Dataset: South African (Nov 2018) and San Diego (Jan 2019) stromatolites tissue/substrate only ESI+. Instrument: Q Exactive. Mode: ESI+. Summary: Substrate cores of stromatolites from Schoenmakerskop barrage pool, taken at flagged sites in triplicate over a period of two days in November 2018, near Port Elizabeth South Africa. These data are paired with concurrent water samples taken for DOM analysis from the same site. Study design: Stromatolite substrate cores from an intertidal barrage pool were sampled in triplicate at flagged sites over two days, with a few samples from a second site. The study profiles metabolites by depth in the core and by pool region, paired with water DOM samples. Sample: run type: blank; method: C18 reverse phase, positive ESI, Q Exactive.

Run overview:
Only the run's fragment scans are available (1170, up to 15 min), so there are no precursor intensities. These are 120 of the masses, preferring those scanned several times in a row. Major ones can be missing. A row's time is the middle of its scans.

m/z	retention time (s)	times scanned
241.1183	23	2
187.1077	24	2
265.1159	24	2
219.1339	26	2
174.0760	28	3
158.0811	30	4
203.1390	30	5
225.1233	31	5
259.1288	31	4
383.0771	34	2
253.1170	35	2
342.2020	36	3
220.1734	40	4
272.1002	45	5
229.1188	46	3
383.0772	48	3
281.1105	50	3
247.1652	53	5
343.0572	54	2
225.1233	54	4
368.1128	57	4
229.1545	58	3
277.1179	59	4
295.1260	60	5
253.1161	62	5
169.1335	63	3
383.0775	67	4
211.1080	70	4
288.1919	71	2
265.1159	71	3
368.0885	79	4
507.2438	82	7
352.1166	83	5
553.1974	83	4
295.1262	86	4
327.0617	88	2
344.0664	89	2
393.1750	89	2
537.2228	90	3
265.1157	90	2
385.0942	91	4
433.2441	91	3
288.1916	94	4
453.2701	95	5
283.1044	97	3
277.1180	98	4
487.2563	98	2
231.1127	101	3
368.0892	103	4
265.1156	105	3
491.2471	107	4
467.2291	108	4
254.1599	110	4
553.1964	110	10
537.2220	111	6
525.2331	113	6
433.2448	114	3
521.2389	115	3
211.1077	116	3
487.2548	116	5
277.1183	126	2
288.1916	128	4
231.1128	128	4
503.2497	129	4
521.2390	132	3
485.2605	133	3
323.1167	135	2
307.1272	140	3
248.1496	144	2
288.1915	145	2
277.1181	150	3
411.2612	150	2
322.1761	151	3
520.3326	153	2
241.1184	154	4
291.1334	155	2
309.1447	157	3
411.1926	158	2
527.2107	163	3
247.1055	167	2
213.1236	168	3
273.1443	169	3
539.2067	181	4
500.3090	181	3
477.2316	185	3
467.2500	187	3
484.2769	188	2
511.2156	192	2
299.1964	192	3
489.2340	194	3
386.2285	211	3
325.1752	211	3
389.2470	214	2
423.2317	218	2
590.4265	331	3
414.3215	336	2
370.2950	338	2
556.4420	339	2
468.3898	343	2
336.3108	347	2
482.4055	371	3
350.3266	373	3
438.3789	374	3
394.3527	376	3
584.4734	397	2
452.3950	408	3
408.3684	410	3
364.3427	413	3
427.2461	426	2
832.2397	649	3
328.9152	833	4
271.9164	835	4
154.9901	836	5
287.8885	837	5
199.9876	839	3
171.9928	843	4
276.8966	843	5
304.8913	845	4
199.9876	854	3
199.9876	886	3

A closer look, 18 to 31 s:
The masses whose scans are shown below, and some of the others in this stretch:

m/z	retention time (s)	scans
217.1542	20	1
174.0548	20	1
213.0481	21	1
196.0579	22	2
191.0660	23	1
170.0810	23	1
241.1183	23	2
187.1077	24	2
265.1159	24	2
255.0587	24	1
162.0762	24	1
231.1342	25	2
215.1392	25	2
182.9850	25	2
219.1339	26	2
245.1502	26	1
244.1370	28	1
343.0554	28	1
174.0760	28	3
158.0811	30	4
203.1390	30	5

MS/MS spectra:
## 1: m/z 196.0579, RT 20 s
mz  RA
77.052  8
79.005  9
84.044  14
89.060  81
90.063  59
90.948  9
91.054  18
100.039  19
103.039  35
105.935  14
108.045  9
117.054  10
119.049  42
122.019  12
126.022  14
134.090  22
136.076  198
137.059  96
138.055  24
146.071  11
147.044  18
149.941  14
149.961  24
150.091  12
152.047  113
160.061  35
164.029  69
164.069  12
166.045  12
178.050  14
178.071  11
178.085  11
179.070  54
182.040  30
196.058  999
Composition C7H11NNaO4+; not identified further. This ion alone may not settle the call.

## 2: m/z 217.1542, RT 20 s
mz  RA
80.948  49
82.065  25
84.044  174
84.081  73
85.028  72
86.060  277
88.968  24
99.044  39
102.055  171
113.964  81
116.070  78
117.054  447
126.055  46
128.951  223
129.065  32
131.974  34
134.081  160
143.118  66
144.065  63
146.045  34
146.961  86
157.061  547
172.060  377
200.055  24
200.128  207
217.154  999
Ion formula probably C10H21N2O3+. A better scan would help confirm this. (p = 0.78).
Peaks: 82.065: C5H8N+; 84.044: C4H6NO+; 84.081: C5H10N+; 85.028: C4H5O2+; 86.060: C4H8NO+; 99.044: C5H7O2+; 102.055: C4H8NO2+; 116.070: C5H10NO2+; 117.054: C5H9O3+; 129.065: C5H9N2O2+; 134.081: C5H12NO3+; 143.118: C7H15N2O+; 144.065: C6H10NO3+; 200.128: C10H18NO3+; 217.154: C10H21N2O3+ precursor

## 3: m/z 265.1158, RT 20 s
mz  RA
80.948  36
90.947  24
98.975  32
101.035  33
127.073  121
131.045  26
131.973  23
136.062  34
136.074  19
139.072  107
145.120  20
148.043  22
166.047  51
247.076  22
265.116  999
Ion formula probably C11H18N2NaO4+. A better scan would help confirm this. (p = 0.79).
Peaks: 101.035: C3H5N2O2+; 127.073: C5H12NaO2+; 131.045: C4H7N2O3+; 136.062: C7H8N2O+•; 136.074: C6H11NNaO+; 139.072: C6H12NaO2+; 166.047: C6H9NNaO3+; 265.116: C11H18N2NaO4+ precursor

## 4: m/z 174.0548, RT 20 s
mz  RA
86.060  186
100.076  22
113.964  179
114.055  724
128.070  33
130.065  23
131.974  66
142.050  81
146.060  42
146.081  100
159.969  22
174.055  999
Composition C10H8NO2+; not identified further.

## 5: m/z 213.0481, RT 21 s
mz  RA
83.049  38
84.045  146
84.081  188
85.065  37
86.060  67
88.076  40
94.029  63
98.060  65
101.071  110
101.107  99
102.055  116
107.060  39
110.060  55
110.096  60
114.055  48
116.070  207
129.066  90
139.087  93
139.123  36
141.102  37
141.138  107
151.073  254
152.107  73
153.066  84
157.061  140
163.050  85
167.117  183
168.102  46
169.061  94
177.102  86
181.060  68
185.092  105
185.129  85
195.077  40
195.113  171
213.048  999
Composition C6H10N2NaO5+; not identified further. This ion alone may not settle the call.

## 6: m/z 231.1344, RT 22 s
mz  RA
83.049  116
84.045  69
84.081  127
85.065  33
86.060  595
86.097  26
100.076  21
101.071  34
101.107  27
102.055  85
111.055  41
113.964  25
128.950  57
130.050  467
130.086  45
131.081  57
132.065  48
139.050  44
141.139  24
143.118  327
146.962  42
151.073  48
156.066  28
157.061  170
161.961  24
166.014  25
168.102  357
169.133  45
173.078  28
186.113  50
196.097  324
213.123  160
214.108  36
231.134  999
Ion C10H19N2O4+, likely [M+H]+ of C10H18N2O4; structure open. (p = 0.86). Class: Carboxylic acids and derivatives.
Peaks: 83.049: C5H7O+; 84.045: C4H6NO+; 84.081: C5H10N+; 85.065: C5H9O+; 86.060: C4H8NO+; 86.097: C5H12N+; 101.071: C4H9N2O+; 101.107: C5H13N2+; 102.055: C4H8NO2+; 111.055: C5H7N2O+; 130.050: C5H8NO3+; 130.086: C6H12NO2+; 131.081: C5H11N2O2+; 132.065: C5H10NO3+; 141.139: C8H17N2+; 143.118: C7H15N2O+; 156.066: C7H10NO3+; 157.061: C6H9N2O3+; 168.102: C9H14NO2+; 169.133: C9H17N2O+; 186.113: C9H16NO3+; 196.097: C10H14NO3+; 213.123: C10H17N2O3+; 214.108: C10H16NO4+; 231.134: C10H19N2O4+ precursor

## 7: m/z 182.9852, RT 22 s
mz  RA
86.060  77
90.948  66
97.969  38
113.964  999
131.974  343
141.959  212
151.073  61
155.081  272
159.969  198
Reads as inorganic or metal-containing ion. (p = 0.80)

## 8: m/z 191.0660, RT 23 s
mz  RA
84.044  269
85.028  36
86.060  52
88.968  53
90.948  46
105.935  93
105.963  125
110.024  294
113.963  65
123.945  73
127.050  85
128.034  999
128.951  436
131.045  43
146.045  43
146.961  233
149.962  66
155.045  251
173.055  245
Ion C6H11N2O5+, likely [M+H]+ of C6H10N2O5; structure open. (p = 0.80).
Peaks: 84.044: C4H6NO+; 86.060: C4H8NO+; 110.024: C5H4NO2+; 127.050: C5H7N2O2+; 128.034: C5H6NO3+; 131.045: C4H7N2O3+; 146.045: C5H8NO4+; 155.045: C6H7N2O3+; 173.055: C6H9N2O4+

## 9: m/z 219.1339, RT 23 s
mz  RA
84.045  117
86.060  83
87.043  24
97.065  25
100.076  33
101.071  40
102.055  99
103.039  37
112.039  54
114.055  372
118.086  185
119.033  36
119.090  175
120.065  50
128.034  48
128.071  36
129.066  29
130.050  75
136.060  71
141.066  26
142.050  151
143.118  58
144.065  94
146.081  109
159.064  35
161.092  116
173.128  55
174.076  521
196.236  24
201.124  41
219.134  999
Composition C9H19N2O4+; not identified further. (p = 0.99). Class: Carboxylic acids and derivatives.
Peaks: 84.045: C4H6NO+; 86.060: C4H8NO+; 87.043: C4H7O2+; 97.065: C6H9O+; 100.076: C5H10NO+; 101.071: C4H9N2O+; 102.055: C4H8NO2+; 103.039: C4H7O3+; 112.039: C5H6NO2+; 114.055: C5H8NO2+; 118.086: C5H12NO2+; 119.033: C4H7O4+; 120.065: C4H10NO3+; 128.071: C6H10NO2+; 129.066: C5H9N2O2+; 130.050: C5H8NO3+; 136.060: C4H10NO4+; 141.066: C6H9N2O2+; 142.050: C6H8NO3+; 143.118: C7H15N2O+; 144.065: C6H10NO3+; 146.081: C6H12NO3+; 159.064: C7H11O4+; 161.092: C6H13N2O3+; 173.128: C8H17N2O2+; 174.076: C7H12NO4+; 201.124: C9H17N2O3+; 219.134: C9H19N2O4+ precursor

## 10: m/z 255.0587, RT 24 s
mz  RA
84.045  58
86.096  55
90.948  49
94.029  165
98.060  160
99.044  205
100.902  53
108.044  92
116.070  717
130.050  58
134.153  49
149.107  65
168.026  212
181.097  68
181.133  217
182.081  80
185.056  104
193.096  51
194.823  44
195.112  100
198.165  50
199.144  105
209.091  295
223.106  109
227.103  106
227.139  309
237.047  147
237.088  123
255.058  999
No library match. No formula scored well. Mass differences fit H2O to 237.047. Small ions: 130.050 C5H8NO3+, 116.070 C5H10NO2+, 99.044 C5H7O2+, 98.060 C5H8NO+, 94.029 C5H4NO+, 84.045 C4H6NO+.

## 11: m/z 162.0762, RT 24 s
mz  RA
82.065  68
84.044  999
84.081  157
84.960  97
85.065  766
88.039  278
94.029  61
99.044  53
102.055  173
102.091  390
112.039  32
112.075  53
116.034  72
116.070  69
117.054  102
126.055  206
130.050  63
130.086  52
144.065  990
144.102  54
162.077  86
Composition C6H12NO4+; not identified further. (p = 0.99).
Peaks: 82.065: C5H8N+; 84.044: C4H6NO+; 84.081: C5H10N+; 85.065: C5H9O+; 88.039: C3H6NO2+; 94.029: C5H4NO+; 99.044: C5H7O2+; 102.055: C4H8NO2+; 116.034: C4H6NO3+; 116.070: C5H10NO2+; 117.054: C5H9O3+; 126.055: C6H8NO2+; 130.050: C5H8NO3+; 144.065: C6H10NO3+; 162.077: C6H12NO4+ precursor

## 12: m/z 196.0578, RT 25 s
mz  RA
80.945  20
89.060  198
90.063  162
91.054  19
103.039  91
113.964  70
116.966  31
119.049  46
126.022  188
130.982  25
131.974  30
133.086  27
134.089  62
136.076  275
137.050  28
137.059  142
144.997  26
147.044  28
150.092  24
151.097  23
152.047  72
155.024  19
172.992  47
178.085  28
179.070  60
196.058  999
Composition C7H11NNaO4+; not identified further. This ion alone may not settle the call.

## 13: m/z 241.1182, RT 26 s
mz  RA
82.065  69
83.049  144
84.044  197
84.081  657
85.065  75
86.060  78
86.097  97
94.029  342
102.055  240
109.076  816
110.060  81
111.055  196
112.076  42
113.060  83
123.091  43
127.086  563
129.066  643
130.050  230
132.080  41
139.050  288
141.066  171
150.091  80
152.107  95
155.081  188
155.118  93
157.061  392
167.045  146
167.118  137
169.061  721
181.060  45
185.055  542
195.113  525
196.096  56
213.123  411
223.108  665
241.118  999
Composition C11H17N2O4+; not identified further. (p = 0.93). Class: Carboxylic acids and derivatives.
Peaks: 82.065: C5H8N+; 83.049: C5H7O+; 84.044: C4H6NO+; 84.081: C5H10N+; 85.065: C5H9O+; 86.060: C4H8NO+; 86.097: C5H12N+; 94.029: C5H4NO+; 102.055: C4H8NO2+; 109.076: C6H9N2+; 110.060: C6H8NO+; 111.055: C5H7N2O+; 112.076: C6H10NO+; 113.060: C6H9O2+; 123.091: C7H11N2+; 127.086: C6H11N2O+; 129.066: C5H9N2O2+; 130.050: C5H8NO3+; 132.080: C9H10N+; 139.050: C6H7N2O2+; 141.066: C6H9N2O2+; 150.091: C9H12NO+; 152.107: C9H14NO+; 155.081: C7H11N2O2+; 155.118: C8H15N2O+; 157.061: C6H9N2O3+; 167.045: C7H7N2O3+; 167.118: C9H15N2O+; 169.061: C7H9N2O3+; 181.060: C8H9N2O3+; 185.055: C7H9N2O4+; 195.113: C10H15N2O2+; 196.096: C10H14NO3+; 213.123: C10H17N2O3+; 223.108: C11H15N2O3+; 241.118: C11H17N2O4+ precursor

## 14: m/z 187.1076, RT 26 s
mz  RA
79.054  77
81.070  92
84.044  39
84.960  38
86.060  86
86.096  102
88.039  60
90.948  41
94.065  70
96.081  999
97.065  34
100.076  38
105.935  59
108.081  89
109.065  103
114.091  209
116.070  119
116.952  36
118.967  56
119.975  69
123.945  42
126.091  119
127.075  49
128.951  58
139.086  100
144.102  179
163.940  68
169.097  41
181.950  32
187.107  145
Composition C8H15N2O3+; not identified further. (p = 0.99).
Peaks: 79.054: C6H7+; 81.070: C6H9+; 86.060: C4H8NO+; 86.096: C5H12N+; 88.039: C3H6NO2+; 94.065: C6H8N+; 96.081: C6H10N+; 108.081: C7H10N+; 109.065: C7H9O+; 114.091: C6H12NO+; 116.070: C5H10NO2+; 126.091: C7H12NO+; 127.075: C7H11O2+; 139.086: C7H11N2O+; 144.102: C7H14NO2+; 169.097: C8H13N2O2+; 187.107: C8H15N2O3+ precursor

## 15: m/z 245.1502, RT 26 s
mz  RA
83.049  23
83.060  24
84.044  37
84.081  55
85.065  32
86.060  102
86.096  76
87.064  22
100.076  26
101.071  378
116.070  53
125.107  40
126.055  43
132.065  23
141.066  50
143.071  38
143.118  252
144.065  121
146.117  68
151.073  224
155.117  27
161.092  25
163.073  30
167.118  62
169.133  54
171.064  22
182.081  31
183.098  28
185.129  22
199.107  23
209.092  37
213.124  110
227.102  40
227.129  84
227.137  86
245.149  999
Ion formula probably C11H21N2O4+. (p = 0.60). Class: Carboxylic acids and derivatives.
Peaks: 83.049: C5H7O+; 83.060: C4H7N2+; 84.044: C4H6NO+; 84.081: C5H10N+; 85.065: C5H9O+; 86.060: C4H8NO+; 86.096: C5H12N+; 100.076: C5H10NO+; 101.071: C4H9N2O+; 116.070: C5H10NO2+; 125.107: C7H13N2+; 126.055: C6H8NO2+; 132.065: C5H10NO3+; 141.066: C6H9N2O2+; 143.071: C7H11O3+; 143.118: C7H15N2O+; 144.065: C6H10NO3+; 146.117: C7H16NO2+; 161.092: C6H13N2O3+; 167.118: C9H15N2O+; 169.133: C9H17N2O+; 171.064: C8H11O4+; 182.081: C9H12NO3+; 185.129: C9H17N2O2+; 199.107: C9H15N2O3+; 213.124: C10H17N2O3+; 245.149: C11H21N2O4+ precursor

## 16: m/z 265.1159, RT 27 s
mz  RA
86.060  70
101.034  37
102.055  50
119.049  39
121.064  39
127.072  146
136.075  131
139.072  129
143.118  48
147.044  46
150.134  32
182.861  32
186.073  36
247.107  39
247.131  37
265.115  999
Ion formula probably C11H18N2NaO4+. (p = 0.81).
Peaks: 86.060: C4H8NO+; 101.034: C3H5N2O2+; 102.055: C4H8NO2+; 119.049: C8H7O+; 121.064: C8H9O+; 127.072: C5H12NaO2+; 136.075: C8H10NO+; 143.118: C7H15N2O+; 147.044: C9H7O2+; 186.073: C6H13NNaO4+; 265.115: C11H18N2NaO4+ precursor

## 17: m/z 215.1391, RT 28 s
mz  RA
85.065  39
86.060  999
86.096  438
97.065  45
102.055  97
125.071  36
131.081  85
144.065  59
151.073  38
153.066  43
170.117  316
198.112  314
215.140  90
Ion C10H19N2O3+, likely [M+H]+ of C10H18N2O3; structure open. (p = 0.96). Class: Carboxylic acids and derivatives.
Peaks: 86.060: C4H8NO+; 86.096: C5H12N+; 97.065: C6H9O+; 102.055: C4H8NO2+; 131.081: C5H11N2O2+; 144.065: C6H10NO3+; 153.066: C7H9N2O2+; 170.117: C9H16NO2+; 198.112: C10H16NO3+; 215.140: C10H19N2O3+ precursor

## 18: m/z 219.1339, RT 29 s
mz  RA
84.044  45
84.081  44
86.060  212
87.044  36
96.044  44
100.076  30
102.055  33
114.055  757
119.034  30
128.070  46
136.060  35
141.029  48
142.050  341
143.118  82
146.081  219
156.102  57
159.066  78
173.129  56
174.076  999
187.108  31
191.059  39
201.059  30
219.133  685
Composition C9H19N2O4+; not identified further. (p = 0.99). Class: Carboxylic acids and derivatives.
Peaks: 84.044: C4H6NO+; 84.081: C5H10N+; 86.060: C4H8NO+; 96.044: C5H6NO+; 114.055: C5H8NO2+; 128.070: C6H10NO2+; 142.050: C6H8NO3+; 143.118: C7H15N2O+; 146.081: C6H12NO3+; 156.102: C8H14NO2+; 159.066: C7H11O4+; 173.129: C8H17N2O2+; 174.076: C7H12NO4+; 219.133: C9H19N2O4+ precursor

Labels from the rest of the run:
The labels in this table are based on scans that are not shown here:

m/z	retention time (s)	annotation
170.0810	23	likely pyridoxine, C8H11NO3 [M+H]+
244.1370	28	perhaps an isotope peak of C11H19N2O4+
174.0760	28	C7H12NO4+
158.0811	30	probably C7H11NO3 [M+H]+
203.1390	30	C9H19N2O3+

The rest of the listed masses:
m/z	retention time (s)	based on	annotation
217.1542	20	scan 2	tentatively C10H21N2O3+
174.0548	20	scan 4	probably C10H8NO2+
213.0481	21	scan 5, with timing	probably [M+Na]+ of the molecule that gives 191.0660 (C6H10N2O5)
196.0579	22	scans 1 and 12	probably C7H11NNaO4+
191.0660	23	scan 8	probably C6H10N2O5 [M+H]+
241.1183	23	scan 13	C11H17N2O4+
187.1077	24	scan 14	C8H15N2O3+
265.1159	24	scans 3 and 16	tentatively C11H18N2NaO4+
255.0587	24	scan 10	no label
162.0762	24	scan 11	C6H12NO4+
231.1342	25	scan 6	probably C10H18N2O4 [M+H]+
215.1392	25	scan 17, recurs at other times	probably C10H18N2O3 [M+H]+ (perhaps background, or a peak's tail)
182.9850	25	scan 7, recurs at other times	probably an inorganic or metal-containing ion (perhaps background, or a peak's tail)
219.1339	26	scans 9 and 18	C9H19N2O4+
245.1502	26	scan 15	tentatively C11H21N2O4+
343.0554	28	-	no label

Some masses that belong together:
- At 23 s, 2 masses probably come from one molecule, C6H10N2O5: 191.0660 [M+H]+ and 213.0481 [M+Na]+.